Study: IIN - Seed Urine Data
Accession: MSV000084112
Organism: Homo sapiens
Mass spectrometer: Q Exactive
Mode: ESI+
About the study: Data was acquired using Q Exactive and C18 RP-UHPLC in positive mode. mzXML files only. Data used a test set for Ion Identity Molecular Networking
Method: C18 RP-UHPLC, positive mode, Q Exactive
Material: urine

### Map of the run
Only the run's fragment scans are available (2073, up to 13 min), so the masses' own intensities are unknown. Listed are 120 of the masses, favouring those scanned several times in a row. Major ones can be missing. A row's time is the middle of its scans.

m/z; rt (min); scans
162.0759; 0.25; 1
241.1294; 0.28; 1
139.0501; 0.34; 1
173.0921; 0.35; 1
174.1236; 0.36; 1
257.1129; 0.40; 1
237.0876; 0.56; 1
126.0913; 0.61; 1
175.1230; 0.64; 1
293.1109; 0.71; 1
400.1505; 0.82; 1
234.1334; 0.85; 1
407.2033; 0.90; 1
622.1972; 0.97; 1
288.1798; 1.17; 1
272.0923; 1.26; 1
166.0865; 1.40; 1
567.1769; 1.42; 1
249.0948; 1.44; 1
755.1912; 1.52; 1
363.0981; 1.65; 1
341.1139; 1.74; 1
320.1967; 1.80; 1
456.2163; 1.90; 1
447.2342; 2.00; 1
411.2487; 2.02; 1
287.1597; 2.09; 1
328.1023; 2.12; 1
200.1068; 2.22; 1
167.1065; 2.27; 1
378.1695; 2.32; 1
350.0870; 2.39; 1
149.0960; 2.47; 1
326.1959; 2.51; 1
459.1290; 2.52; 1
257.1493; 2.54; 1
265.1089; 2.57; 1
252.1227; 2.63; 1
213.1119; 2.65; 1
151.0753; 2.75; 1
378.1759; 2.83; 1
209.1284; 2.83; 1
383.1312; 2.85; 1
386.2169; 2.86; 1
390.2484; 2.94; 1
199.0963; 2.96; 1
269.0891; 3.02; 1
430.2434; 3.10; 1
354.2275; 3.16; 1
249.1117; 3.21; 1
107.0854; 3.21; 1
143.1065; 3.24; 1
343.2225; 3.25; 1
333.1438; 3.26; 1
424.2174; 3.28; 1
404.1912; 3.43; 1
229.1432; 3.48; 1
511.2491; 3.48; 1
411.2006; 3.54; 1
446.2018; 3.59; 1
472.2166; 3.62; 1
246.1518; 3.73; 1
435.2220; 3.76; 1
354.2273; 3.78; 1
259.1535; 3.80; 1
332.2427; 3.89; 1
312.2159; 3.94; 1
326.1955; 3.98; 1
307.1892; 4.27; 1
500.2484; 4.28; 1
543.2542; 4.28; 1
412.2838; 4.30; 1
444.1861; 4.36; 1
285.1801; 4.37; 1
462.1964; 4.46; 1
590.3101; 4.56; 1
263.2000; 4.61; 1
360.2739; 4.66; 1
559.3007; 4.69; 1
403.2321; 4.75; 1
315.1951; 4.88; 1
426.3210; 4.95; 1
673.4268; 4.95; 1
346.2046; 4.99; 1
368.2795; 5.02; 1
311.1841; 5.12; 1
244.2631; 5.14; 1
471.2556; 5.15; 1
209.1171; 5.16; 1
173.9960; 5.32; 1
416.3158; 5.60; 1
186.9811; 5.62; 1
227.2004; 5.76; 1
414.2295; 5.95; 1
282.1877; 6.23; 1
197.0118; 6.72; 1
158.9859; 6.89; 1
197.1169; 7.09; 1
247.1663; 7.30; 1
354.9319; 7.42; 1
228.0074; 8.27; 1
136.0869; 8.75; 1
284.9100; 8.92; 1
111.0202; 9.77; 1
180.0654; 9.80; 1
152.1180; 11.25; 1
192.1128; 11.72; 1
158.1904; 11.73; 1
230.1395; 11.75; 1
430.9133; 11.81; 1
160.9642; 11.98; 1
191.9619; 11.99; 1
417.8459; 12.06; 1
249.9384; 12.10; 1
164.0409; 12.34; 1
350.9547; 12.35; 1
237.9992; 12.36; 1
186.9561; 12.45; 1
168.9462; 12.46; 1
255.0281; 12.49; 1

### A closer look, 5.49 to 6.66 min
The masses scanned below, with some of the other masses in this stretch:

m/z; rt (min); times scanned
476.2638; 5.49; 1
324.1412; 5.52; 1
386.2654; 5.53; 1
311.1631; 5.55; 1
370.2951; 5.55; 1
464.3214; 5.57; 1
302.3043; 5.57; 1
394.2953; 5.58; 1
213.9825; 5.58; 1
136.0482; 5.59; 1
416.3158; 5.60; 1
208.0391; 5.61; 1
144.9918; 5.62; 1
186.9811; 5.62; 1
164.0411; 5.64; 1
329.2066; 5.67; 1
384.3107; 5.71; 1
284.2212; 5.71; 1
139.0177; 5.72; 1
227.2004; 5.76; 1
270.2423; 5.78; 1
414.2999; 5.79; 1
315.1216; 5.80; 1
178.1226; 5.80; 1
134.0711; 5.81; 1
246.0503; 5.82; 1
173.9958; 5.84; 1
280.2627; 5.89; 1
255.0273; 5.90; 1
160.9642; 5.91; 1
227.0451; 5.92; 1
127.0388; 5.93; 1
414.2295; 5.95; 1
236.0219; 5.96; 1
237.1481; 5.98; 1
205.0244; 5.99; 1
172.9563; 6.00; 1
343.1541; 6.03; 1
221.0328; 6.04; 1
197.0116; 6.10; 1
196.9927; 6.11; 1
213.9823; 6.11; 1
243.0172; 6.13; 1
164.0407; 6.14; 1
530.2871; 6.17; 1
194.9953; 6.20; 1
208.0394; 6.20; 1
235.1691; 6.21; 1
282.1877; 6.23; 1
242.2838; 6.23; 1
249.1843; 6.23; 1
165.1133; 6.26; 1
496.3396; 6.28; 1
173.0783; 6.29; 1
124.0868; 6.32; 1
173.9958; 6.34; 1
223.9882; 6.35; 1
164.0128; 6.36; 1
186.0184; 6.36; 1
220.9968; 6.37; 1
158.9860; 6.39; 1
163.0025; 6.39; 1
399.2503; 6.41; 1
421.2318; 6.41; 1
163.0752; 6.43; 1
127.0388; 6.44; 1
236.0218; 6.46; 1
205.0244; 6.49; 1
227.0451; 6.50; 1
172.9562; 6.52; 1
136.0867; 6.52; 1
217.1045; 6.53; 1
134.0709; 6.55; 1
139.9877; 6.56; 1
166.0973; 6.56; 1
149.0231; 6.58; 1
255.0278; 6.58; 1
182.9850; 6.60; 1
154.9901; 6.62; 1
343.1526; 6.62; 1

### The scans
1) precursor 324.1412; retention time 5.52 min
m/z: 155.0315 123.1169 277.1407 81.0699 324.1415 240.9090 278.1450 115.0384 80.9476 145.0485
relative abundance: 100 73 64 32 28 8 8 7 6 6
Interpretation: Peaks explained: 155.0315 C5H8NaO4+, 145.0485 C6H9O4+, 123.1169 C9H15+, 115.0384 C5H7O3+, 81.0699 C6H9+. Ion C14H23NNaO6+, likely [M+Na]+ of C14H23NO6; structure open. Class: Fatty Acyls.

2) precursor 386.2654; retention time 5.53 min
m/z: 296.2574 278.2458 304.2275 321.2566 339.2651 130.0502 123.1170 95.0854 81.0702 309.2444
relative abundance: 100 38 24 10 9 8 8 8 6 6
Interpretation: By mass alone: 130.0502 C5H8NO3+, 123.1170 C9H15+, 95.0854 C7H11+, 81.0702 C6H9+. No formula scored well. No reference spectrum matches.

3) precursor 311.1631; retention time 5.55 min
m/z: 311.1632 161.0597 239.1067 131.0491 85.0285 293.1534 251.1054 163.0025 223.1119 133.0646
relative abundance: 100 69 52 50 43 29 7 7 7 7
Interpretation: Precursor loses H2O to 293.1534. Assigned product ions: 239.1067 C16H15O2+, 161.0597 C10H9O2+, 131.0491 C9H7O+. Best ion formula, uncertain: C20H23O3+.

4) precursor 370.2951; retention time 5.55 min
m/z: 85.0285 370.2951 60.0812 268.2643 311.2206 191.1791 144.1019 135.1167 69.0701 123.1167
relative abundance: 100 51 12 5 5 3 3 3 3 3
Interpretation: Assigned ions: 311.2206 C18H31O4+, 268.2643 C17H34NO+, 85.0285 C4H5O2+, 60.0812 C3H10N+. CAR 14:1, C21H39NO4, [M+H]+; acylcarnitine by its class-specific fragments.

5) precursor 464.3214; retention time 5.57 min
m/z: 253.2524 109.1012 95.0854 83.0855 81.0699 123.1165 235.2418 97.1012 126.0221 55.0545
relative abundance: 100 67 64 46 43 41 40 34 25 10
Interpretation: Fragments: 253.2524 C17H33O+, 109.1012 C8H13+. Best ion formula, uncertain: C23H46NO8+.

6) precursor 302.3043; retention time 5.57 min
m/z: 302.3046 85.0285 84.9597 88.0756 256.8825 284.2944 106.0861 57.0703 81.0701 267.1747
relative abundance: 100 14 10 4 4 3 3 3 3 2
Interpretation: Precursor loses H2O to 284.2944. Assigned ions: 284.2944 C18H38NO+, 106.0861 C4H12NO2+, 88.0756 C4H10NO+, 81.0701 C6H9+, 57.0703 C4H9+. Best ion formula, uncertain: C18H40NO2+.

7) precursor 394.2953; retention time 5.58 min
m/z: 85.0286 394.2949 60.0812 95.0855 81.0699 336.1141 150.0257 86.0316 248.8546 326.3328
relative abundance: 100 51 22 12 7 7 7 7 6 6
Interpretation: Assigned ions: 85.0286 C4H5O2+, 60.0812 C3H10N+. Ion formula C23H40NO4+; adduct and structure open.

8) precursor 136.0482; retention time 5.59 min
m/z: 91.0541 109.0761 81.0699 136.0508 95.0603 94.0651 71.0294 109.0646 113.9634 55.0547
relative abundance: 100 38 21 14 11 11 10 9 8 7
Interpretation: By mass alone: 81.0699 C6H9+. No formula scored well. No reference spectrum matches.

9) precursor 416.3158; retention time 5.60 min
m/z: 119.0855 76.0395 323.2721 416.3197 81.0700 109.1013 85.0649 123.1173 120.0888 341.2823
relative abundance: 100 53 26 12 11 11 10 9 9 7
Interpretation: Assigned product ions: 323.2721 C24H35+, 119.0855 C9H11+, 76.0395 C2H6NO2+. Likely Glycolithocholic acid, CC(CCC(=O)NCC(=O)O)C1CCC2C3CCC4CC(O)CCC4(C)C3CCC12C (C26H43NO4, [M+H-H2O]+). Class: Steroids and steroid derivatives.
Structure candidates for C26H43NO4 [M+H-H2O]+, most likely first: Glycolithocholic acid, CC(CCC(=O)NCC(=O)O)C1CCC2C3CCC4CC(O)CCC4(C)C3CCC12C (81%); other (19%)

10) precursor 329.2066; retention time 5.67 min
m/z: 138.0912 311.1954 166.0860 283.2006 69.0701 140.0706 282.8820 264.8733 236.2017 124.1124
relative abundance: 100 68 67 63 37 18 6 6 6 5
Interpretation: Fragments: 311.1954 C16H27N2O4+, 138.0912 C8H12NO+. Ion C16H29N2O5+, likely [M+H]+ of C16H28N2O5; structure open.

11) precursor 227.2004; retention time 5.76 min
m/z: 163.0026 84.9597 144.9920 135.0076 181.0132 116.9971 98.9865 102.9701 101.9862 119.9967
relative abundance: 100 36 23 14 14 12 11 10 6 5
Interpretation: Best ion formula, uncertain: C14H27O2+. This spectrum alone may not be enough to confirm it. Some main peaks are unassigned, so the spectrum may be mixed.

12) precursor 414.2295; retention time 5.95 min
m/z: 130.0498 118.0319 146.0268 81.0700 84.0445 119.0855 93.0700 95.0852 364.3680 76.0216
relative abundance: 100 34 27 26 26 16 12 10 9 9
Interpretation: Assigned product ions: 146.0268 C5H8NO2S+, 130.0498 C5H8NO3+, 119.0855 C9H11+, 118.0319 C4H8NOS+, 84.0445 C4H6NO+, 81.0700 C6H9+. Best ion formula, uncertain: C21H36NO5S+. Class: Carboxylic acids and derivatives.

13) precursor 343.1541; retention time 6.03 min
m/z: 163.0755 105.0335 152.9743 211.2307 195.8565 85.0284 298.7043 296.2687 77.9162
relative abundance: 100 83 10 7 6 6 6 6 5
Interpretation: Assigned ions: 163.0755 C10H11O2+, 105.0335 C7H5O+, 85.0284 C4H5O2+. [M+H]+ of C20H22O5; best candidate, uncertain: Di(propylene glycol) dibenzoate, CC(COCC(C)OC(=O)c1ccccc1)OC(=O)c1ccccc1.
Structure candidates for C20H22O5 [M+H]+, most likely first: Di(propylene glycol) dibenzoate, CC(COCC(C)OC(=O)c1ccccc1)OC(=O)c1ccccc1 (57%); 2-(2-benzoyloxypropoxy)propyl benzoate, CC(COC(=O)c1ccccc1)OCC(C)OC(=O)c1ccccc1 (20%); 3-(3-benzoyloxypropoxy)propyl benzoate, O=C(OCCCOCCCOC(=O)c1ccccc1)c1ccccc1 (10%); 3-(2-benzoyloxypropoxy)propyl benzoate, CC(COCCCOC(=O)c1ccccc1)OC(=O)c1ccccc1 (6%); other (7%)

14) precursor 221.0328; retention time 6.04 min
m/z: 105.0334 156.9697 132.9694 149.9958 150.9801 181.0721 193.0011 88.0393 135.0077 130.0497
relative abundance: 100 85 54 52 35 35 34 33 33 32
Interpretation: Precursor loses C2H4 to 193.0011. By mass alone: 130.0497 C5H8NO3+, 88.0393 C3H6NO2+. No formula scored well. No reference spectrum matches.

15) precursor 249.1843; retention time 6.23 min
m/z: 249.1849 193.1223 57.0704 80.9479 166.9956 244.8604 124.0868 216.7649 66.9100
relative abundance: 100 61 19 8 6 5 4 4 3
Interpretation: Precursor loses C4H8 to 193.1223. [M+H]+ of C16H24O2; best candidate, uncertain: 3',5'-Bis(tert-butyl)-4'-hydroxyacetophenone, CC(=O)c1cc(C(C)(C)C)c(O)c(C(C)(C)C)c1. A better scan would help confirm this.
Structure candidates for C16H24O2 [M+H]+, most likely first: 3',5'-Bis(tert-butyl)-4'-hydroxyacetophenone, CC(=O)c1cc(C(C)(C)C)c(O)c(C(C)(C)C)c1 (52%); other (48%)

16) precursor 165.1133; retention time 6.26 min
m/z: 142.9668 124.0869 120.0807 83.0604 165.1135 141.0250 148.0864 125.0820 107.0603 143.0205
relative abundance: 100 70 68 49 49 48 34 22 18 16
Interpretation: Precursor loses NH3 to 148.0864. Ion formula C8H13N4+; adduct and structure open.

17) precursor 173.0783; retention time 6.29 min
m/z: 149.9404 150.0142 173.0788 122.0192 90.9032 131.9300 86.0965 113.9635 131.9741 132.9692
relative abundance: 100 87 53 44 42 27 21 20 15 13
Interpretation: No formula scored well. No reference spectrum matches.

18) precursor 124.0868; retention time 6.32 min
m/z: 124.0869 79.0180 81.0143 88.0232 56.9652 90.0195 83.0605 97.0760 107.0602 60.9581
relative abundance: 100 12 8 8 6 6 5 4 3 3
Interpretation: Precursor loses NH3 to 107.0602, HCN to 97.0760. Assigned product ions: 107.0602 C6H7N2+, 97.0760 C5H9N2+, 83.0605 C4H7N2+. Ion formula C6H10N3+; adduct and structure open.

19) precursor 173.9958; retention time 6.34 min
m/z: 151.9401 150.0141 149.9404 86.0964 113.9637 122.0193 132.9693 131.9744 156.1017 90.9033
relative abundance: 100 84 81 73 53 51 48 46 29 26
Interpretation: No formula scored well. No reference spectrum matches.

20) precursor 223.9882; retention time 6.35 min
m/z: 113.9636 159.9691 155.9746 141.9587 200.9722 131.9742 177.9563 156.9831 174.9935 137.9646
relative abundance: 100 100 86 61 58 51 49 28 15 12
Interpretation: Reads as inorganic or metal-containing ion.

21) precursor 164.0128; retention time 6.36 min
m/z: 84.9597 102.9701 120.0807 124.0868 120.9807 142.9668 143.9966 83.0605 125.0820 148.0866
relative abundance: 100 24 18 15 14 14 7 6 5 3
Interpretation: No formula scored well. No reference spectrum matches.

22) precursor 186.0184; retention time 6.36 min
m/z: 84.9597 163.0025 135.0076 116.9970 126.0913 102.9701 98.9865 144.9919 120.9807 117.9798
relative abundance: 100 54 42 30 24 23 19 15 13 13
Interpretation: Reads as inorganic or metal-containing ion. A better scan would help confirm this.

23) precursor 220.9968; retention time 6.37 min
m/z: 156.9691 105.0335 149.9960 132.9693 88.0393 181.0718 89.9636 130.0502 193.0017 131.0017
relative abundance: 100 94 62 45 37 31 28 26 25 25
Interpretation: Precursor loses CO to 193.0017. By mass alone: 88.0393 C3H6NO2+. No formula scored well. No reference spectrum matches.

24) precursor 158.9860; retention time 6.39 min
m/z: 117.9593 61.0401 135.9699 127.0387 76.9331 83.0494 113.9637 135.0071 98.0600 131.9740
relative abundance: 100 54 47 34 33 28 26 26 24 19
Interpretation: Precursor loses CH3NO to 113.9637. No formula scored well. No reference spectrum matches.

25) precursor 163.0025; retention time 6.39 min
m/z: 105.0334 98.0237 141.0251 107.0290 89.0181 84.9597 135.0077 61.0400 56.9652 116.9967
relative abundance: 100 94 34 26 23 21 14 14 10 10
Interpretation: Precursor loses CO to 135.0077. By mass alone: 98.0237 C4H4NO2+. No formula scored well. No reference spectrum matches.

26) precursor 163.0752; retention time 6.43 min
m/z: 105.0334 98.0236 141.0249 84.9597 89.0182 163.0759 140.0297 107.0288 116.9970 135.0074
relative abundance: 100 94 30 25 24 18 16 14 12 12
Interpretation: Ion formula C10H11O2+; adduct and structure open. Some main peaks are unassigned, so the spectrum may be mixed.

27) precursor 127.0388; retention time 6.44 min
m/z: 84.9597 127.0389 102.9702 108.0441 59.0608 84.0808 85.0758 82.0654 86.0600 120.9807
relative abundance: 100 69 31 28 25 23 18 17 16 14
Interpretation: No formula scored well. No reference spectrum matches.

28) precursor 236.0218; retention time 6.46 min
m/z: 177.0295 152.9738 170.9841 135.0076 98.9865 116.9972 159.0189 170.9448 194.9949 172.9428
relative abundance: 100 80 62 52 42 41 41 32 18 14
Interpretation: Probably not a sample metabolite as such: calcium adduct ion, CaC7H8N4O3+.

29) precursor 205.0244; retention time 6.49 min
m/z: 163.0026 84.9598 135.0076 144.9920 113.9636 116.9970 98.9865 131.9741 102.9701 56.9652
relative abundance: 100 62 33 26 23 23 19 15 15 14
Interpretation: Reads as inorganic or metal-containing ion.

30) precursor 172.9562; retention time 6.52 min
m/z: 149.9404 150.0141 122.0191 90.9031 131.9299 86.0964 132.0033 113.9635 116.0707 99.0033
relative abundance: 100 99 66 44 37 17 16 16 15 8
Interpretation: Probably not a sample metabolite as such: iron adduct ion, FeC4H6N2Cl+.

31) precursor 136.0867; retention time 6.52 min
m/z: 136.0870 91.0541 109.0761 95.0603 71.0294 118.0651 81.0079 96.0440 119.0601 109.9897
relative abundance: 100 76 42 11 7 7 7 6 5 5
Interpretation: Precursor loses HCN to 109.0761. Ion formula C7H10N3+; adduct and structure open. A better scan would help confirm this.

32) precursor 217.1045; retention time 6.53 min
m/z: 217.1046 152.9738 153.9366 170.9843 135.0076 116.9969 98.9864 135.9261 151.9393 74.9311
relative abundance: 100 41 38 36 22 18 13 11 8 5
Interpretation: Reads as inorganic or metal-containing ion. A better scan would help confirm this.

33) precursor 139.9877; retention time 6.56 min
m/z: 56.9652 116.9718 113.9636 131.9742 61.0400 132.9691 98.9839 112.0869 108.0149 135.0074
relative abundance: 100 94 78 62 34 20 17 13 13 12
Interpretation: Reads as inorganic or metal-containing ion. A better scan would help confirm this.

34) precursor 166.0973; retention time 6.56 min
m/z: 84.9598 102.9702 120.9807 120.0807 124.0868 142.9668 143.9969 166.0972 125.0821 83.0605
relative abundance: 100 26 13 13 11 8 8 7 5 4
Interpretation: Precursor loses C2H2O to 124.0868. Best ion formula, uncertain: C8H12N3O+. A better scan would help confirm this. Some main peaks are unassigned, so the spectrum may be mixed.

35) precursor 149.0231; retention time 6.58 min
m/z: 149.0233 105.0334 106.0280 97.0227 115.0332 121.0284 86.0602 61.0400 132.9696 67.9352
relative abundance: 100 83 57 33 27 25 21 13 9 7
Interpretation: Precursor loses CO to 121.0284, CO2 to 105.0334. Assigned product ions: 121.0284 C7H5O2+, 105.0334 C7H5O+. Ion formula C8H5O3+; adduct and structure open.

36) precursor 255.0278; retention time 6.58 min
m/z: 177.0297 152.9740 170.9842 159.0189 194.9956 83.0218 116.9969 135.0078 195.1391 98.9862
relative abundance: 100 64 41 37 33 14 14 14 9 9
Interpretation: Candidate ion formulas, none certain: C9H8ClN4O3+, score 0.17. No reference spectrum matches.

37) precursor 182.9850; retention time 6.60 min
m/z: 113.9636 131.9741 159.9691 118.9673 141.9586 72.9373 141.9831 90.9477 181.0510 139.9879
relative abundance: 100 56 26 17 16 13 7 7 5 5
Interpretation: Reads as inorganic or metal-containing ion.

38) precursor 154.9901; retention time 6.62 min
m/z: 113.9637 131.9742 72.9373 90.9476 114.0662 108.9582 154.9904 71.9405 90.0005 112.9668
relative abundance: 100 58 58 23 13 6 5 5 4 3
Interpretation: Reads as inorganic or metal-containing ion.

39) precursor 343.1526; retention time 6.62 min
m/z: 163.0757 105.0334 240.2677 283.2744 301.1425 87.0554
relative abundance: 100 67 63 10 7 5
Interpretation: Assigned ions: 301.1425 C18H21O4+, 163.0757 C10H11O2+, 105.0334 C7H5O+. [M+H]+ of C20H22O5; best candidate, uncertain: Di(propylene glycol) dibenzoate, CC(COCC(C)OC(=O)c1ccccc1)OC(=O)c1ccccc1.
Structure candidates for C20H22O5 [M+H]+, most likely first: Di(propylene glycol) dibenzoate, CC(COCC(C)OC(=O)c1ccccc1)OC(=O)c1ccccc1 (57%); 2-(2-benzoyloxypropoxy)propyl benzoate, CC(COC(=O)c1ccccc1)OCC(C)OC(=O)c1ccccc1 (10%); 3-(3-benzoyloxypropoxy)propyl benzoate, O=C(OCCCOCCCOC(=O)c1ccccc1)c1ccccc1 (4%); other (29%)

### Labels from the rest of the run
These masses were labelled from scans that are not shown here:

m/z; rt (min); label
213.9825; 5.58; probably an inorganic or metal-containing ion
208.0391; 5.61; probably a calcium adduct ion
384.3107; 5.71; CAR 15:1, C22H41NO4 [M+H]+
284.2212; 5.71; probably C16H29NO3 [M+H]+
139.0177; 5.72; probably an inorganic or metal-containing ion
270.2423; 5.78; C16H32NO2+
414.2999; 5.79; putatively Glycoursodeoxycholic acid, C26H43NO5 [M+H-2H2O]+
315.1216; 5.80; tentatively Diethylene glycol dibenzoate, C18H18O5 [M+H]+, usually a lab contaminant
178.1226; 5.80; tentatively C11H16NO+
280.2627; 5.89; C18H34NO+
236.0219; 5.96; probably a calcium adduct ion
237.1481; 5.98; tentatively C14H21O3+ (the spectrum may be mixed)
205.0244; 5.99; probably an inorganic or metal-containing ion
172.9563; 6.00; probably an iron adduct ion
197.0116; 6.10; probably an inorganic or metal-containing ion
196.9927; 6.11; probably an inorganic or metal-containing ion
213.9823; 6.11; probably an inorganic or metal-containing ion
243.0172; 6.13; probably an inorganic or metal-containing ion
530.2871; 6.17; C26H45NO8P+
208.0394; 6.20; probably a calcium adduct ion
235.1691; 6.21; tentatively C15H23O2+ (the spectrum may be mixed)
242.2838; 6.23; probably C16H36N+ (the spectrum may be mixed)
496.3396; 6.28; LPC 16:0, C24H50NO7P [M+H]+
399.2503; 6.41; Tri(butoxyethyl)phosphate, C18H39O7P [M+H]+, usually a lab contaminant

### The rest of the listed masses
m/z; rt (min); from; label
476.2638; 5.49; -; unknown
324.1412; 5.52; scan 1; probably C14H23NO6 [M+Na]+
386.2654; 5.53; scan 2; unknown
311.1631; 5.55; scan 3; tentatively C20H23O3+
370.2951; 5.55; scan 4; CAR 14:1, C21H39NO4 [M+H]+
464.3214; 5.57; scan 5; tentatively C23H46NO8+
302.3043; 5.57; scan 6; tentatively C18H40NO2+
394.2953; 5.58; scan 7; C23H40NO4+
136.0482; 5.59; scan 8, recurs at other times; unknown (perhaps background, or a peak's tail)
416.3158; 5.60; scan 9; likely Glycolithocholic acid, C26H43NO4 [M+H-H2O]+
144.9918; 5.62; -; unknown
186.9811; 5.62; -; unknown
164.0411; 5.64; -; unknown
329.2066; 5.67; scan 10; probably C16H28N2O5 [M+H]+
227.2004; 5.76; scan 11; tentatively C14H27O2+ (the spectrum may be mixed)
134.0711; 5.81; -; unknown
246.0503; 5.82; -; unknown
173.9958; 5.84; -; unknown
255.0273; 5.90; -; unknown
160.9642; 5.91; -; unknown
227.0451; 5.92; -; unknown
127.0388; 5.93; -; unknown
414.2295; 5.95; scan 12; tentatively C21H36NO5S+
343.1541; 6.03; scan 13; tentatively Di(propylene glycol) dibenzoate, C20H22O5 [M+H]+, usually a lab contaminant
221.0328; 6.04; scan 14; unknown
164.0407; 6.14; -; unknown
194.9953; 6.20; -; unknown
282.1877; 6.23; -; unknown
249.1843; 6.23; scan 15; tentatively 3',5'-Bis(tert-butyl)-4'-hydroxyacetophenone, C16H24O2 [M+H]+, usually a lab contaminant
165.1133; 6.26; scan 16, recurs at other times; probably C8H13N4+ (perhaps background, or a peak's tail)
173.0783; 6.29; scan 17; unknown
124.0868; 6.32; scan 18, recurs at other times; probably C6H10N3+ (perhaps background, or a peak's tail)
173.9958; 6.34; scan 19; unknown
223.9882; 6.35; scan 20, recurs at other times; probably an inorganic or metal-containing ion (perhaps background, or a peak's tail)
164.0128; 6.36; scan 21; unknown
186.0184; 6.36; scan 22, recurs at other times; probably an inorganic or metal-containing ion (perhaps background, or a peak's tail)
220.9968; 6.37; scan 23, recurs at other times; unknown (perhaps background, or a peak's tail)
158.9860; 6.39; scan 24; unknown
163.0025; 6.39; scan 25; unknown
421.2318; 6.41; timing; probably [M+Na]+ of the molecule that gives 399.2503 (Tri(butoxyethyl)phosphate), usually a lab contaminant
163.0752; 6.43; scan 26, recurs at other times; probably C10H11O2+ (the spectrum may be mixed) (perhaps background, or a peak's tail)
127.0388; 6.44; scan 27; unknown
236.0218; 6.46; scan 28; probably a calcium adduct ion
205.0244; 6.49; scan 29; probably an inorganic or metal-containing ion
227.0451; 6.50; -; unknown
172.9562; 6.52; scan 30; probably an iron adduct ion
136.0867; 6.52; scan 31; probably C7H10N3+
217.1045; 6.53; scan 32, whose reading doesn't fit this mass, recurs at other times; unknown (perhaps background, or a peak's tail)
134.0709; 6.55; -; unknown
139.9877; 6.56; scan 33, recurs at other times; probably an inorganic or metal-containing ion (perhaps background, or a peak's tail)
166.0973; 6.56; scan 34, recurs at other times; tentatively C8H12N3O+ (the spectrum may be mixed) (perhaps background, or a peak's tail)
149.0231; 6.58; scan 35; probably C8H5O3+
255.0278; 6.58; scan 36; unknown
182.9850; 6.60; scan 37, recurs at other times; probably an inorganic or metal-containing ion (perhaps background, or a peak's tail)
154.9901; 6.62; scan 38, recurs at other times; probably an inorganic or metal-containing ion (perhaps background, or a peak's tail)
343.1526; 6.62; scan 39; tentatively Di(propylene glycol) dibenzoate, C20H22O5 [M+H]+, usually a lab contaminant

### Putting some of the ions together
- At 6.41 min, 2 masses probably come from one molecule, Tri(butoxyethyl)phosphate (C18H39O7P), usually a lab contaminant: 399.2503 [M+H]+ and 421.2318 [M+Na]+.